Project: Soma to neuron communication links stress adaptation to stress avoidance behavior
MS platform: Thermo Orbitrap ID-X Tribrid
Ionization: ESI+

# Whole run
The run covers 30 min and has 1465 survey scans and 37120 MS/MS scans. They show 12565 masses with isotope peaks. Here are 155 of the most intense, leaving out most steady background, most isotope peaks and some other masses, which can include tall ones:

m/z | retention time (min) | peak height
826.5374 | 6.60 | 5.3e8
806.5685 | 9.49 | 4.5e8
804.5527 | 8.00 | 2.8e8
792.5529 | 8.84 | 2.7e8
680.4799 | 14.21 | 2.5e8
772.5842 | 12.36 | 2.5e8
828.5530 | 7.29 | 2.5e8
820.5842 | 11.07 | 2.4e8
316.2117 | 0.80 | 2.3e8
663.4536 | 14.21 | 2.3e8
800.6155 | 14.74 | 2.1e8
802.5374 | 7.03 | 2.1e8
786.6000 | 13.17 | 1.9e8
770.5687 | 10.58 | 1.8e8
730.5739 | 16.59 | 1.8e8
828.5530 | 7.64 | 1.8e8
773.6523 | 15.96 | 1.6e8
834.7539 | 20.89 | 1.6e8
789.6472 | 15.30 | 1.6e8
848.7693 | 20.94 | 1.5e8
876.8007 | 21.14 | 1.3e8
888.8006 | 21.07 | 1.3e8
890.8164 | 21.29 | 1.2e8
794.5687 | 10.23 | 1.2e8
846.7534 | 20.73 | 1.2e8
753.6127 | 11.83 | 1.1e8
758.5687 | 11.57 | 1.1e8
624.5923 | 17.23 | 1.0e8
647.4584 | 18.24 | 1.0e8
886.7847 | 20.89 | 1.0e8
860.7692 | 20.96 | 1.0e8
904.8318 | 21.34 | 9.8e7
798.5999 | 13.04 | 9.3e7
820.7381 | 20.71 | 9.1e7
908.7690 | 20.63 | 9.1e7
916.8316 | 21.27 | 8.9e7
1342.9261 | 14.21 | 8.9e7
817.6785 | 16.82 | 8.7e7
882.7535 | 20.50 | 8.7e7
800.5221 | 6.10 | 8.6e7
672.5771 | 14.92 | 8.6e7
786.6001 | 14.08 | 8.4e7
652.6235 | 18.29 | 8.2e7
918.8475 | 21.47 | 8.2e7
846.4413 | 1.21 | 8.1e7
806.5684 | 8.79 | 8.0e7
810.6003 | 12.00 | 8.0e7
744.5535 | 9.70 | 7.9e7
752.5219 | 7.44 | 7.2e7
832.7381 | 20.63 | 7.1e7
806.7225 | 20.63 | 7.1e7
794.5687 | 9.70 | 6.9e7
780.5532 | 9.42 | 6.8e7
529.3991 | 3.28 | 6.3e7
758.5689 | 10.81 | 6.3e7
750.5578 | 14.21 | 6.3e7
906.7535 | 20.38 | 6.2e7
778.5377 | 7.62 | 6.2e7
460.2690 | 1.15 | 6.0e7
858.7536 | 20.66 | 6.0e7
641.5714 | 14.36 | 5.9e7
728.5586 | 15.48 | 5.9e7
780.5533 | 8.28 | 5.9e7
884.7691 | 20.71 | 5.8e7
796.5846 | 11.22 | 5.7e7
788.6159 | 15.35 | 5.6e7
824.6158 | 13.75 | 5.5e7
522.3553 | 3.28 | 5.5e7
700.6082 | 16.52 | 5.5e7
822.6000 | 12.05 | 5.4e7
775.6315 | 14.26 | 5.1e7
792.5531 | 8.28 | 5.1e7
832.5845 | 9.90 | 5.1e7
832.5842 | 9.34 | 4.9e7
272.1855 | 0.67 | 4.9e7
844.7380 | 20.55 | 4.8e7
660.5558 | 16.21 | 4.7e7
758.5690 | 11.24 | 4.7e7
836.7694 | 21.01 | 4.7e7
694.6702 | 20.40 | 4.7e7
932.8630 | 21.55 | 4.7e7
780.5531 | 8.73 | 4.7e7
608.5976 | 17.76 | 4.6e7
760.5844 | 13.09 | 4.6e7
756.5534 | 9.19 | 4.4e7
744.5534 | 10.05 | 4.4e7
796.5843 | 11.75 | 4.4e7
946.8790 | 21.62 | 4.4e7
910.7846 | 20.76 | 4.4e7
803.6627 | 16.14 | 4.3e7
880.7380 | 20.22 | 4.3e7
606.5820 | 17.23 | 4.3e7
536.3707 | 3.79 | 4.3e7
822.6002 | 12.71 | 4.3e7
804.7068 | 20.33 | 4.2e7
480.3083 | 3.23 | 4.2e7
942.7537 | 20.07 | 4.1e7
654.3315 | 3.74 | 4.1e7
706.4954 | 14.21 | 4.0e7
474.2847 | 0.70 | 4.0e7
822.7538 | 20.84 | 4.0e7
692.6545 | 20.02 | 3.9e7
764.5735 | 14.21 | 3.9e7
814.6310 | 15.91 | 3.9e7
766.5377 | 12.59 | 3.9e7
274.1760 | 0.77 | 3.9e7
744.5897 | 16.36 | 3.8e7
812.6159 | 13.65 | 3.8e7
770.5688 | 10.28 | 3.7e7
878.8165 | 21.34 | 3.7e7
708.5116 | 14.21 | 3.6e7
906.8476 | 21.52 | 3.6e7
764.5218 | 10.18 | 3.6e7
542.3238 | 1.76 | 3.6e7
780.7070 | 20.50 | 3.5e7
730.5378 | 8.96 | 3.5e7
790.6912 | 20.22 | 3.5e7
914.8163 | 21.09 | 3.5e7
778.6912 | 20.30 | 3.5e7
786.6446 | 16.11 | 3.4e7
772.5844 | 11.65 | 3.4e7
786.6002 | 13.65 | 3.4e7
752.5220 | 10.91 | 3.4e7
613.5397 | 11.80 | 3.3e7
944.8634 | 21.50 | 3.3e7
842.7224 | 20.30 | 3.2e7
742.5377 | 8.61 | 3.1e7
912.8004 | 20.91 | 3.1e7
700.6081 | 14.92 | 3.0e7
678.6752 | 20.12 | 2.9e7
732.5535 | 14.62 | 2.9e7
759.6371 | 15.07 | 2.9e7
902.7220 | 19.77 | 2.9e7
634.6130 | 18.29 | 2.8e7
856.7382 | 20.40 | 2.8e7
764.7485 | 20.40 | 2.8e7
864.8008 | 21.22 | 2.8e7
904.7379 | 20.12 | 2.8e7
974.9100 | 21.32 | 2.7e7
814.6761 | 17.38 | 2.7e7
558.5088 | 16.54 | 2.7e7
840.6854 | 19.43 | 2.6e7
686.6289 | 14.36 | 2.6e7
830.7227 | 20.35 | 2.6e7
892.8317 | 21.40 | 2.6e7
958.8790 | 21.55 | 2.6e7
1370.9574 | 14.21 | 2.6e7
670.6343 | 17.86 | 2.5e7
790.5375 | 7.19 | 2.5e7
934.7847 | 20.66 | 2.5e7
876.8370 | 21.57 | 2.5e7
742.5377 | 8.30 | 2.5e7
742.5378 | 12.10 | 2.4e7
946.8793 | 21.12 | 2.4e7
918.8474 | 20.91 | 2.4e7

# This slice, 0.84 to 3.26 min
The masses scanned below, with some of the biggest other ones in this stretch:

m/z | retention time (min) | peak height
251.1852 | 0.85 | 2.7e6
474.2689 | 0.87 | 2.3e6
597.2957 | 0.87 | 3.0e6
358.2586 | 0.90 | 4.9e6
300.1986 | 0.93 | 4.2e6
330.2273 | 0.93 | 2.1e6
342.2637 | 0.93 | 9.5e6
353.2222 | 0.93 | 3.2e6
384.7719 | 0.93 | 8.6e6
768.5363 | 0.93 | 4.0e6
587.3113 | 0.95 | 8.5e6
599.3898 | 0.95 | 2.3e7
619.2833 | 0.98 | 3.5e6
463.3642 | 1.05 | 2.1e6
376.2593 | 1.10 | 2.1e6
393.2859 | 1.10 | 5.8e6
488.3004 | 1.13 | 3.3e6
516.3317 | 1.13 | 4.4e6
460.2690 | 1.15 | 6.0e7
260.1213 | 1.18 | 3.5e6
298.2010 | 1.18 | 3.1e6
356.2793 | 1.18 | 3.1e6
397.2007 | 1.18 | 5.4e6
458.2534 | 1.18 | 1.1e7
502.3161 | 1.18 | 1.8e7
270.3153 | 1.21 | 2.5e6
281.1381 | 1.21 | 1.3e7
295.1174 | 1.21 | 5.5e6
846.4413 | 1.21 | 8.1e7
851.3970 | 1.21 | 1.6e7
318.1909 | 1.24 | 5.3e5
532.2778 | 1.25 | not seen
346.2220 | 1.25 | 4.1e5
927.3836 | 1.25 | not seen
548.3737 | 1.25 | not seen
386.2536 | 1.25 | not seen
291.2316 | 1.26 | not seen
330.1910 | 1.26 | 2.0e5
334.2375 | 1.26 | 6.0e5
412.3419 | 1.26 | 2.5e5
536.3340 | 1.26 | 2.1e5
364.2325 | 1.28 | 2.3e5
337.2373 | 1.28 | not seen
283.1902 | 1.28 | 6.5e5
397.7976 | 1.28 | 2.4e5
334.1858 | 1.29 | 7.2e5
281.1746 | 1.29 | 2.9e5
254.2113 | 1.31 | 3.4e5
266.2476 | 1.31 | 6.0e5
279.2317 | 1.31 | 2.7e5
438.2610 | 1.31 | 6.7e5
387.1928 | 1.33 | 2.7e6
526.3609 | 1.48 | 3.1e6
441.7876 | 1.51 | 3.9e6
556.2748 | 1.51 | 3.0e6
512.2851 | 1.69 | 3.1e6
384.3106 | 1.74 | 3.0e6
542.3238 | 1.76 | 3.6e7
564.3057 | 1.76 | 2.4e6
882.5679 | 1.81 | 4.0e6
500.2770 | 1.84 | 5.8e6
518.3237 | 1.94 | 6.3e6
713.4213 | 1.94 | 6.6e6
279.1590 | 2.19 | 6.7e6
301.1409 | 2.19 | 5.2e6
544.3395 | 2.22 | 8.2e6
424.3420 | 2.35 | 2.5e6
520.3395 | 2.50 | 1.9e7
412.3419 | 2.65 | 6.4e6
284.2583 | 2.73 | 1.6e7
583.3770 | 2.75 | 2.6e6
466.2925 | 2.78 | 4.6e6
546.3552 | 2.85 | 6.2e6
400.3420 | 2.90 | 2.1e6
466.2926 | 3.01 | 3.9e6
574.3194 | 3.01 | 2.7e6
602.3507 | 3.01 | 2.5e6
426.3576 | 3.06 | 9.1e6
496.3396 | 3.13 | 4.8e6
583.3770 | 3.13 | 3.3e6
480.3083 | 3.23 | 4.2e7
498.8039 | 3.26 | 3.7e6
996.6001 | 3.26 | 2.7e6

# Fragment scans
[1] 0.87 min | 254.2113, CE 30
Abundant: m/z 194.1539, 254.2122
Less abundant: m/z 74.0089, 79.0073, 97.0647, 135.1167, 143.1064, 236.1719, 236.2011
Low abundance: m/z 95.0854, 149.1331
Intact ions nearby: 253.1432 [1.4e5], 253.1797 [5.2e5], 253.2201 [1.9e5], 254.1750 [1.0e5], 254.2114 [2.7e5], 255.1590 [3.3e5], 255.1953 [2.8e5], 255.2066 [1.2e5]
Composition C15H28NO2+; not identified further. Estimated probability 0.94.
Peak assignments: 254.2122 precursor | 236.2011 C15H26NO+ | 194.1539 C12H20NO+ | 149.1331 C11H17+ | 143.1064 C8H15O2+ | 135.1167 C10H15+ | 97.0647 C6H9O+ | 95.0854 C7H11+

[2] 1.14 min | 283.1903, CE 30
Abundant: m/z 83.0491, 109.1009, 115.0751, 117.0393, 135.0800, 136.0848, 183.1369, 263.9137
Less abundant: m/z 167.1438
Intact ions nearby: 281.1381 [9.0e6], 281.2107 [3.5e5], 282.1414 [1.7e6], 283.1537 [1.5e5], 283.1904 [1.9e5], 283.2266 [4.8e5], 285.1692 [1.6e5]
Composition C16H27O4+; not identified further. Estimated probability 0.95.
Peak assignments: 183.1369 C11H19O2+ | 135.0800 C9H11O+ | 115.0751 C6H11O2+ | 109.1009 C8H13+ | 83.0491 C5H7O+

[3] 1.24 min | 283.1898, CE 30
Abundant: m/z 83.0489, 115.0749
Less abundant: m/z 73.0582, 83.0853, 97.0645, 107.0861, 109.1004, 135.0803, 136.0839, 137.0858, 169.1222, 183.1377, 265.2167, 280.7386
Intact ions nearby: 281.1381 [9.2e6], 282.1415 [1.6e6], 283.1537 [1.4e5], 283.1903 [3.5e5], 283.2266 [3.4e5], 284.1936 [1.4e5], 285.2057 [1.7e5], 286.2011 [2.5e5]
Composition C16H27O4+; not identified further. Estimated probability 0.95.
Peak assignments: 183.1377 C11H19O2+ | 169.1222 C10H17O2+ | 135.0803 C9H11O+ | 115.0749 C6H11O2+ | 109.1004 C8H13+ | 107.0861 C8H11+ | 97.0645 C6H9O+ | 83.0853 C6H11+ | 83.0489 C5H7O+

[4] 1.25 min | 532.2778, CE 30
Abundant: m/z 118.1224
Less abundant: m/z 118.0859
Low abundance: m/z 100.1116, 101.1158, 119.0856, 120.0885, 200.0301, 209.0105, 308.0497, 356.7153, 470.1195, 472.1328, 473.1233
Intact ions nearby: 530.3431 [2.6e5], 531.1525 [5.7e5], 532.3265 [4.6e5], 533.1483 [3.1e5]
Small ions: 119.0856 C9H11+, 118.1224 C6H16NO+, 118.0859 C5H12NO2+, 100.1116 C6H14N+. Formula candidates: C29H39N3NaO5+, score 0.14. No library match.

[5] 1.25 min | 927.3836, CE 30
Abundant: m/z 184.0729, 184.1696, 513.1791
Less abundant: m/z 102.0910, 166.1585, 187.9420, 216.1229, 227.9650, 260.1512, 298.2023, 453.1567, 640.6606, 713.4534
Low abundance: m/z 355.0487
Small ions: 166.1585 C11H20N+, 102.0910 C5H12NO+. Formula: undetermined. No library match.

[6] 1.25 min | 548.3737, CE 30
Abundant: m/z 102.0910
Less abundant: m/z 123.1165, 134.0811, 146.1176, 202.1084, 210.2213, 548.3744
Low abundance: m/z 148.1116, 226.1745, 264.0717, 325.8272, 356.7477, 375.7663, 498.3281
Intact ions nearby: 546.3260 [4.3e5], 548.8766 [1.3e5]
Small ions: 148.1116 C10H14N+, 146.1176 C7H16NO2+, 134.0811 C5H12NO3+, 123.1165 C9H15+, 102.0910 C5H12NO+. Formula: undetermined. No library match.

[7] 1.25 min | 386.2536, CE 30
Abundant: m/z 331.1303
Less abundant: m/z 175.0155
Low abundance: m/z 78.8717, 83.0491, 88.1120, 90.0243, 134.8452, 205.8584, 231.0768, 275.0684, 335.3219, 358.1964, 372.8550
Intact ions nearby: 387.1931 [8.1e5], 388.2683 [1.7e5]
Small ions: 88.1120 C5H14N+, 83.0491 C5H7O+. Formula: undetermined. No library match.

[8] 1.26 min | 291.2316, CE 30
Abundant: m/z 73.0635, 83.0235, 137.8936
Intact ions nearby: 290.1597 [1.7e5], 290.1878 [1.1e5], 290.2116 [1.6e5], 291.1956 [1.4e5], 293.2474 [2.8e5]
Tentative composition C19H31O2+. This ion alone may not settle the call.

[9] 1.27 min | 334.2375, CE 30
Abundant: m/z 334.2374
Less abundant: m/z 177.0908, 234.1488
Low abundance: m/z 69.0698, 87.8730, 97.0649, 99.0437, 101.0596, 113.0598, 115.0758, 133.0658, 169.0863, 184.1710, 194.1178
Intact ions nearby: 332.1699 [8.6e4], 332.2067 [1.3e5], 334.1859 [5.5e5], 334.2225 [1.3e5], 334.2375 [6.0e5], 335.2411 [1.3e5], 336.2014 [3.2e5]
Likely formula C20H31NO3 ([M+H]+, ion C20H32NO3+). Estimated probability 0.84. The spectrum may be mixed.
Peak assignments: 334.2374 precursor | 234.1488 C14H20NO2+ | 194.1178 C11H16NO2+ | 177.0908 C11H13O2+ | 169.0863 C9H13O3+ | 115.0758 C6H11O2+ | 113.0598 C6H9O2+ | 101.0596 C5H9O2+ | 99.0437 C5H7O2+ | 97.0649 C6H9O+ | 69.0698 C5H9+

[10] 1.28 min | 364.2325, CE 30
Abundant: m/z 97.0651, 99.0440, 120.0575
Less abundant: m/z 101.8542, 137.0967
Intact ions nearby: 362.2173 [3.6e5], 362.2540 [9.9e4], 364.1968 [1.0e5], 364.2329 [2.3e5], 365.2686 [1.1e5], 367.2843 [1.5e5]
Tentative composition C17H34NO7+. This ion alone may not settle the call. Estimated probability 0.82.
Peak assignments: 137.0967 C9H13O+ | 120.0575 C8H8O+• | 99.0440 C5H7O2+ | 97.0651 C6H9O+

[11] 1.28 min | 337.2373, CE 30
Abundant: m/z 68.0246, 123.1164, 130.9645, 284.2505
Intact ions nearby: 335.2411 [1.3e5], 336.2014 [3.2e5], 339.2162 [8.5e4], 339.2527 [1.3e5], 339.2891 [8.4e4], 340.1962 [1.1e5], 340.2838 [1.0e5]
Composition C20H33O4+; not identified further. Estimated probability 0.93.
Peak assignments: 123.1164 C9H15+

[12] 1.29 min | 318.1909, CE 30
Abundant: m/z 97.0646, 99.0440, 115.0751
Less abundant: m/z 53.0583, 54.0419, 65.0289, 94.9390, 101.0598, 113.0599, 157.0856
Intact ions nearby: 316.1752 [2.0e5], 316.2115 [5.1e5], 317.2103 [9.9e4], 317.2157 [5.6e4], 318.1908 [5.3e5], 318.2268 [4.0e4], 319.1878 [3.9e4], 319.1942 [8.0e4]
Composition C15H28NO6+; not identified further. Estimated probability 0.99.
Peak assignments: 157.0856 C8H13O3+ | 115.0751 C6H11O2+ | 113.0599 C6H9O2+ | 101.0598 C5H9O2+ | 99.0440 C5H7O2+ | 97.0646 C6H9O+

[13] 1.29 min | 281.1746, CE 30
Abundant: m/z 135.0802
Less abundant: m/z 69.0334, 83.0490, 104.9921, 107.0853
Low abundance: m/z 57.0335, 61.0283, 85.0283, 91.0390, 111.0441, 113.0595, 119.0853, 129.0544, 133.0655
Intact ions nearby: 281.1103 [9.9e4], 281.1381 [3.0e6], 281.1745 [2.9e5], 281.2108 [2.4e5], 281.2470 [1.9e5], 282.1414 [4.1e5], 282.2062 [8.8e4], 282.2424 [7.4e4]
Tentative composition C16H25O4+. Estimated probability 0.84. The spectrum may be mixed.
Peak assignments: 135.0802 C9H11O+ | 133.0655 C9H9O+ | 129.0544 C6H9O3+ | 119.0853 C9H11+ | 113.0595 C6H9O2+ | 111.0441 C6H7O2+ | 107.0853 C8H11+ | 91.0390 C3H7O3+ | 85.0283 C4H5O2+ | 83.0490 C5H7O+ | 69.0334 C4H5O+ | 61.0283 C2H5O2+ | 57.0335 C3H5O+

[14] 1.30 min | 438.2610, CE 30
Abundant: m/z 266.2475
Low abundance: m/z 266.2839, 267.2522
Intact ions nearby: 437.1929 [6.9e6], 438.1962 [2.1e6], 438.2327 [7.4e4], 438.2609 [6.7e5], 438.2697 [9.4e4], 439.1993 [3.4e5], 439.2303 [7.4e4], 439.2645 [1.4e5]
Tentative composition C22H41KNO5+. This ion alone may not settle the call. Estimated probability 0.87. The spectrum may be mixed.
Peak assignments: 266.2475 C17H32NO+

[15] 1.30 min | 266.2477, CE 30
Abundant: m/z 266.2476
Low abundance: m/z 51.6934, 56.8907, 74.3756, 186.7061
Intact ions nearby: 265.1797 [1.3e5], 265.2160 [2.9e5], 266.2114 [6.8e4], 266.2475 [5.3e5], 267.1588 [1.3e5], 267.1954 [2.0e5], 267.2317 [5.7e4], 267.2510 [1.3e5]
Tentative composition C17H32NO+. This scan alone may not settle the call.

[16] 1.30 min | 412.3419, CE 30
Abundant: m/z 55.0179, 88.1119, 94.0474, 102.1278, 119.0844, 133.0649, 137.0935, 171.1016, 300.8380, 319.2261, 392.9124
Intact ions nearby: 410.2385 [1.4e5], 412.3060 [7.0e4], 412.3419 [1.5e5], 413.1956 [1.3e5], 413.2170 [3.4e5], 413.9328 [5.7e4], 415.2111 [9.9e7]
Tentative composition C24H46NO4+. Estimated probability 0.73.
Peak assignments: 171.1016 C9H15O3+ | 133.0649 C9H9O+ | 119.0844 C9H11+ | 102.1278 C6H16N+ | 88.1119 C5H14N+ | 55.0179 C3H3O+

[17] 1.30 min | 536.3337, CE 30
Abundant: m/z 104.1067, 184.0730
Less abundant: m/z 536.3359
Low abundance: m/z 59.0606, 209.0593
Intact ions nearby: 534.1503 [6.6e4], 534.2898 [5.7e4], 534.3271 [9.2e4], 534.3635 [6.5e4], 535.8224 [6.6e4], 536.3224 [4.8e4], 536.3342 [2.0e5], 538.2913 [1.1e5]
Tentative composition C26H51NO8P+. Estimated probability 0.51.
Peak assignments: 536.3359 precursor | 209.0593 C14H9O2+ | 184.0730 C5H15NO4P+ | 104.1067 C5H14NO+

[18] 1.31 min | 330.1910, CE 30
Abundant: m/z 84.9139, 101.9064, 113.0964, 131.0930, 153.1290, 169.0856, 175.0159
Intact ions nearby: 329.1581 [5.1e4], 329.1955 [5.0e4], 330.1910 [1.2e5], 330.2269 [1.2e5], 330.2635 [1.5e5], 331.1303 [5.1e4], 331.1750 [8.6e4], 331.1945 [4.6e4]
Composition C16H28NO6+; not identified further. This scan alone may not settle the call. Much of the strong signal is not assigned to this ion. The spectrum may be mixed.

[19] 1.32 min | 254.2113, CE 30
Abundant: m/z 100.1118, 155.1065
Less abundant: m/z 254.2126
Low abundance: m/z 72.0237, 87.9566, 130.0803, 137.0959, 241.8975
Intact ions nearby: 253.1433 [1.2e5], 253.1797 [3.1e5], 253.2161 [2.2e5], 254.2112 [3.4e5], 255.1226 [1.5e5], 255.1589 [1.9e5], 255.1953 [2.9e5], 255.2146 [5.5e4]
Composition C15H28NO2+; not identified further. Estimated probability 0.99.
Peak assignments: 254.2126 precursor | 155.1065 C9H15O2+ | 137.0959 C9H13O+ | 100.1118 C6H14N+

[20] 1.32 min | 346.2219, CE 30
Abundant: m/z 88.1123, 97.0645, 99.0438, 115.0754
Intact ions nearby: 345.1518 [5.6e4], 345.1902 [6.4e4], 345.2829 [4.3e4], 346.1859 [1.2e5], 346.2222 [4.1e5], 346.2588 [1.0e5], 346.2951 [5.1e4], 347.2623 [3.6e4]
Tentative composition C17H32NO6+. Estimated probability 0.52.
Peak assignments: 115.0754 C6H11O2+ | 99.0438 C5H7O2+ | 97.0645 C6H9O+ | 88.1123 C5H14N+

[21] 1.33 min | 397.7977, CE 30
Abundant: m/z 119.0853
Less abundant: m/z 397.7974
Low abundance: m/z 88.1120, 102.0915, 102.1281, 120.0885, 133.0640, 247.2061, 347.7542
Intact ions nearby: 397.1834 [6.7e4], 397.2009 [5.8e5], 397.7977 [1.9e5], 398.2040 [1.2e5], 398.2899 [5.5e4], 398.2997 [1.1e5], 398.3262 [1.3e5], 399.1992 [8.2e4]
Small ions: 133.0640 C9H9O+, 119.0853 C9H11+, 102.0915 C5H12NO+, 88.1120 C5H14N+. Formula: undetermined. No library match. The spectrum may be mixed.

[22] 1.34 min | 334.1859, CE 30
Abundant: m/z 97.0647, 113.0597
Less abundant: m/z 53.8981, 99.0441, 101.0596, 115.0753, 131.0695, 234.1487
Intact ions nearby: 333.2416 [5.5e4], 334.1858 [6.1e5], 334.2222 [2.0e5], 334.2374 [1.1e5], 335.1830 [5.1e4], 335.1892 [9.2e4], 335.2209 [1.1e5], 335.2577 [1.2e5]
Composition C15H28NO7+; not identified further. Estimated probability 0.97.
Peak assignments: 234.1487 C14H20NO2+ | 131.0695 C6H11O3+ | 115.0753 C6H11O2+ | 113.0597 C6H9O2+ | 101.0596 C5H9O2+ | 99.0441 C5H7O2+ | 97.0647 C6H9O+

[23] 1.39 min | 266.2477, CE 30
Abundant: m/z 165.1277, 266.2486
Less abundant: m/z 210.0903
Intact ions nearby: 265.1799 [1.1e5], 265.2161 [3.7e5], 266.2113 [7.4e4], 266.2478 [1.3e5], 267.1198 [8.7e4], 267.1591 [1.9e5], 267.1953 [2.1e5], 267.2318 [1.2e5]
Composition C17H32NO+; not identified further. This scan alone may not settle the call. Estimated probability 0.95. The spectrum may be mixed.
Peak assignments: 266.2486 precursor | 165.1277 C11H17O+

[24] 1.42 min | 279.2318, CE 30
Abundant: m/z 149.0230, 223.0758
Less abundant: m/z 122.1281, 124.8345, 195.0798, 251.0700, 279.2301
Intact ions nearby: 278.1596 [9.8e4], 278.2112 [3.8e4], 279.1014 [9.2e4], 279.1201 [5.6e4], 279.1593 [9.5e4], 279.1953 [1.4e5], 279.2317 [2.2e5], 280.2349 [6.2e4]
Composition C18H31O2+; not identified further. This scan alone may not settle the call. Much of the strong signal is not assigned to this ion. The spectrum may be mixed.

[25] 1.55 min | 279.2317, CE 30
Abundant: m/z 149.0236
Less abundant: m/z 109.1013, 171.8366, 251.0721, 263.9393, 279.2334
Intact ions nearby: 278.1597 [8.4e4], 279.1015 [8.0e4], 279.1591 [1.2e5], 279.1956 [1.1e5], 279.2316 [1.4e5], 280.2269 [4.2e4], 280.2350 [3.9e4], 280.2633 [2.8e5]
Tentative composition C18H31O2+. Much of the strong signal is not assigned to this ion. The spectrum may be mixed.

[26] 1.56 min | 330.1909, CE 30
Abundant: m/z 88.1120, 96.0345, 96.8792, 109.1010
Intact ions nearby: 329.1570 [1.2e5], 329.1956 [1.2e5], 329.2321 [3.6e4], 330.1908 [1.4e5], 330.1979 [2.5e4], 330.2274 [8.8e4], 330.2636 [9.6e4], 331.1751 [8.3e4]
Tentative composition C16H28NO6+. Estimated probability 0.83. The spectrum may be mixed.
Possible structures for C16H27NO6 [M+H]+ (probability): Gabapentin enacarbil, CC(OC(=O)NCC1(CC(=O)O)CCCCC1)OC(=O)C(C)C (0.37) | not listed (0.63)
Peak assignments: 109.1010 C8H13+ | 88.1120 C5H14N+

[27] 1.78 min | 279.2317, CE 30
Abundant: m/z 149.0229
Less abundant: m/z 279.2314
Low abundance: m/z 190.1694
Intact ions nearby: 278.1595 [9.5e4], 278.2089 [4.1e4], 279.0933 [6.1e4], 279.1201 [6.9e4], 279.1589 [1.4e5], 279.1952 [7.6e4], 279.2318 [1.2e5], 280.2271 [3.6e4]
Composition C18H31O2+; not identified further. This scan alone may not settle the call. Much of the strong signal is not assigned to this ion. The spectrum may be mixed.

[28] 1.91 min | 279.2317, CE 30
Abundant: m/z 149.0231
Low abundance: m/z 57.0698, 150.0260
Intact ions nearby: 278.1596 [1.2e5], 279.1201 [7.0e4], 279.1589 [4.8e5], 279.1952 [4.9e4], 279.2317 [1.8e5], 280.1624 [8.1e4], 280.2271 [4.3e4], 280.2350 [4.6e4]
Composition C18H31O2+; not identified further. This scan alone may not settle the call. Much of the strong signal is not assigned to this ion. The spectrum may be mixed.

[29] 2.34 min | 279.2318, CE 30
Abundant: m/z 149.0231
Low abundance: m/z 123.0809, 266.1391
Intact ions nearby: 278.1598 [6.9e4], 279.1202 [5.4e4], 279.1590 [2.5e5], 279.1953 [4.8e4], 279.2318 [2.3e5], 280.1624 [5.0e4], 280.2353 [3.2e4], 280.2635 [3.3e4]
Tentative composition C18H31O2+. Much of the strong signal is not assigned to this ion. The spectrum may be mixed.

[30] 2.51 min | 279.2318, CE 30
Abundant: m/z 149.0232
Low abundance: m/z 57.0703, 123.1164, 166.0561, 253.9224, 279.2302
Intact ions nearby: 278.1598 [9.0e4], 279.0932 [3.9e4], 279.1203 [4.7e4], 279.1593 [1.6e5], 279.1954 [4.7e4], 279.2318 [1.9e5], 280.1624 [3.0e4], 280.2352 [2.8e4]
Composition C18H31O2+; not identified further. This scan alone may not settle the call. Much of the strong signal is not assigned to this ion. The spectrum may be mixed.

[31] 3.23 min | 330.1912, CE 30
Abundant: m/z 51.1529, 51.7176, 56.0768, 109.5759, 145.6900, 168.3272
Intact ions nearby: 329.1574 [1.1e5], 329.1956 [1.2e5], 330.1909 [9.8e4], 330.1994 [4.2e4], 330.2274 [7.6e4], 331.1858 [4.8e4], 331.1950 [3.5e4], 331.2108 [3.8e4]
Tentative composition C16H28NO6+. This scan alone may not settle the call. Much of the strong signal is not assigned to this ion. The spectrum may be mixed.

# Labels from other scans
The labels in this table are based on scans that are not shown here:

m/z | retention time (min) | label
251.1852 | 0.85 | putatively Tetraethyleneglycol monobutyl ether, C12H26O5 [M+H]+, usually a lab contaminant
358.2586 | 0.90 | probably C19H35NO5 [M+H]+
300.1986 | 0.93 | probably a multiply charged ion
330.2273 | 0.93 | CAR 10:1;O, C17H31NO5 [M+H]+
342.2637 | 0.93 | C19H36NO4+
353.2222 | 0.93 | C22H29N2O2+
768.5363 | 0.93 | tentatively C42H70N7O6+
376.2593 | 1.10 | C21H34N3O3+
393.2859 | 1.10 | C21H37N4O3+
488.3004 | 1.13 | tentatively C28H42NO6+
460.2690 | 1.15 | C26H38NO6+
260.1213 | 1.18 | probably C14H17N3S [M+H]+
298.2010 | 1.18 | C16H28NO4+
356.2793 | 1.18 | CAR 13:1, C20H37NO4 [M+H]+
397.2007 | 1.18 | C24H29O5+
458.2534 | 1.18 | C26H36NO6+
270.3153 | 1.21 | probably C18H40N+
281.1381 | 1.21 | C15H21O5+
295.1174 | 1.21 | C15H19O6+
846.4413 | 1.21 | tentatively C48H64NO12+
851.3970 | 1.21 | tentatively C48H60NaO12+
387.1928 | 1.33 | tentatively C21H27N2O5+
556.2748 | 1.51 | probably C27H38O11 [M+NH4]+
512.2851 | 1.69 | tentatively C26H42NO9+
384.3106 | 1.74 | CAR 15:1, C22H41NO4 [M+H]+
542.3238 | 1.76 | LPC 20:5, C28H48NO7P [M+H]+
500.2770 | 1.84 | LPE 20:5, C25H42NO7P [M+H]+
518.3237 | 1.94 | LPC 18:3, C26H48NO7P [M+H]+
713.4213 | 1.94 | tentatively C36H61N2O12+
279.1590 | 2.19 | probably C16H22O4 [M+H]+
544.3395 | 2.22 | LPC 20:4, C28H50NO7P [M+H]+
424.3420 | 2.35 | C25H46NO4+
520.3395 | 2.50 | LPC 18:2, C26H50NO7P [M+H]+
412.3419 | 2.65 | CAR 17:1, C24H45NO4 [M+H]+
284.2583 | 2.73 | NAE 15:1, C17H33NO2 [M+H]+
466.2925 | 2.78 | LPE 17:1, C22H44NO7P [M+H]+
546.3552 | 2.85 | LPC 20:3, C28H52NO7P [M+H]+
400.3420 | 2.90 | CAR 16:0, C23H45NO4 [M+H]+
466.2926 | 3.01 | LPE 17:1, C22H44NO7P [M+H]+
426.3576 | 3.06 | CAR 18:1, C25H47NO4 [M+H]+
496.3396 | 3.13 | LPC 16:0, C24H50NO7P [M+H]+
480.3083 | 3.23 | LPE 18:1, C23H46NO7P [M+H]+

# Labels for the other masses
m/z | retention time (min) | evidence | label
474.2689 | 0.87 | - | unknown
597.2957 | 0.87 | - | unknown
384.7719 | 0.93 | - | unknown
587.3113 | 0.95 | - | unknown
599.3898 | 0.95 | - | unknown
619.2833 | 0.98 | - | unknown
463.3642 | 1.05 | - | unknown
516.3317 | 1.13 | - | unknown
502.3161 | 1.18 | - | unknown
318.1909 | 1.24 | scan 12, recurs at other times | C15H28NO6+ (perhaps background, or a peak's tail)
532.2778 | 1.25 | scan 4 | unknown
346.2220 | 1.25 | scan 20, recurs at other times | tentatively C17H32NO6+ (perhaps background, or a peak's tail)
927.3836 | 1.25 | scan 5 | unknown
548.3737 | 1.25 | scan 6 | unknown
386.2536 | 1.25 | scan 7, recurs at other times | unknown (perhaps background, or a peak's tail)
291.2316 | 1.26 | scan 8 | tentatively C19H31O2+ (not in the survey scan, so doubtful)
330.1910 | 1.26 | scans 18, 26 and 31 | probably C16H28NO6+ (the spectrum may be mixed)
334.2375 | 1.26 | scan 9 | probably C20H31NO3 [M+H]+ (the spectrum may be mixed)
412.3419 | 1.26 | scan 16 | tentatively C24H46NO4+
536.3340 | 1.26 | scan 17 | tentatively C26H51NO8P+
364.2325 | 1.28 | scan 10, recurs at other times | tentatively C17H34NO7+ (perhaps background, or a peak's tail)
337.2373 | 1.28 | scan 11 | C20H33O4+ (not in the survey scan, so doubtful)
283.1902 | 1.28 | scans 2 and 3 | C16H27O4+
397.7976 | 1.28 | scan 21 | unknown
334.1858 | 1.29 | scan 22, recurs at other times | C15H28NO7+ (perhaps background, or a peak's tail)
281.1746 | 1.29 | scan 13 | tentatively C16H25O4+ (the spectrum may be mixed)
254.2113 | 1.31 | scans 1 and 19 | C15H28NO2+
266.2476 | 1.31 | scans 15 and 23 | tentatively C17H32NO+
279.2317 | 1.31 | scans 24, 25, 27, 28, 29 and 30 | probably C18H31O2+ (the spectrum may be mixed)
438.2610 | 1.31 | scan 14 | tentatively C22H41KNO5+ (the spectrum may be mixed)
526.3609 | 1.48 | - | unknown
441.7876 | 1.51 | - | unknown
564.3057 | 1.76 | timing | probably [M+Na]+ of the molecule that gives 542.3238 (LPC 20:5)
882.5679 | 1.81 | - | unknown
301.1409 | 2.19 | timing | probably [M+Na]+ of the molecule that gives 279.1590 (C16H22O4)
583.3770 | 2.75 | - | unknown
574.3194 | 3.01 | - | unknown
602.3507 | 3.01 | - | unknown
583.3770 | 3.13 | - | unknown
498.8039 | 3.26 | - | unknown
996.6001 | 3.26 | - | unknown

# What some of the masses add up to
- At 1.76 min, 2 masses probably come from one molecule, LPC 20:5 (C28H48NO7P): 542.3238 [M+H]+ and 564.3057 [M+Na]+.
- At 2.19 min, 2 masses probably come from one molecule, C16H22O4: 279.1590 [M+H]+ and 301.1409 [M+Na]+.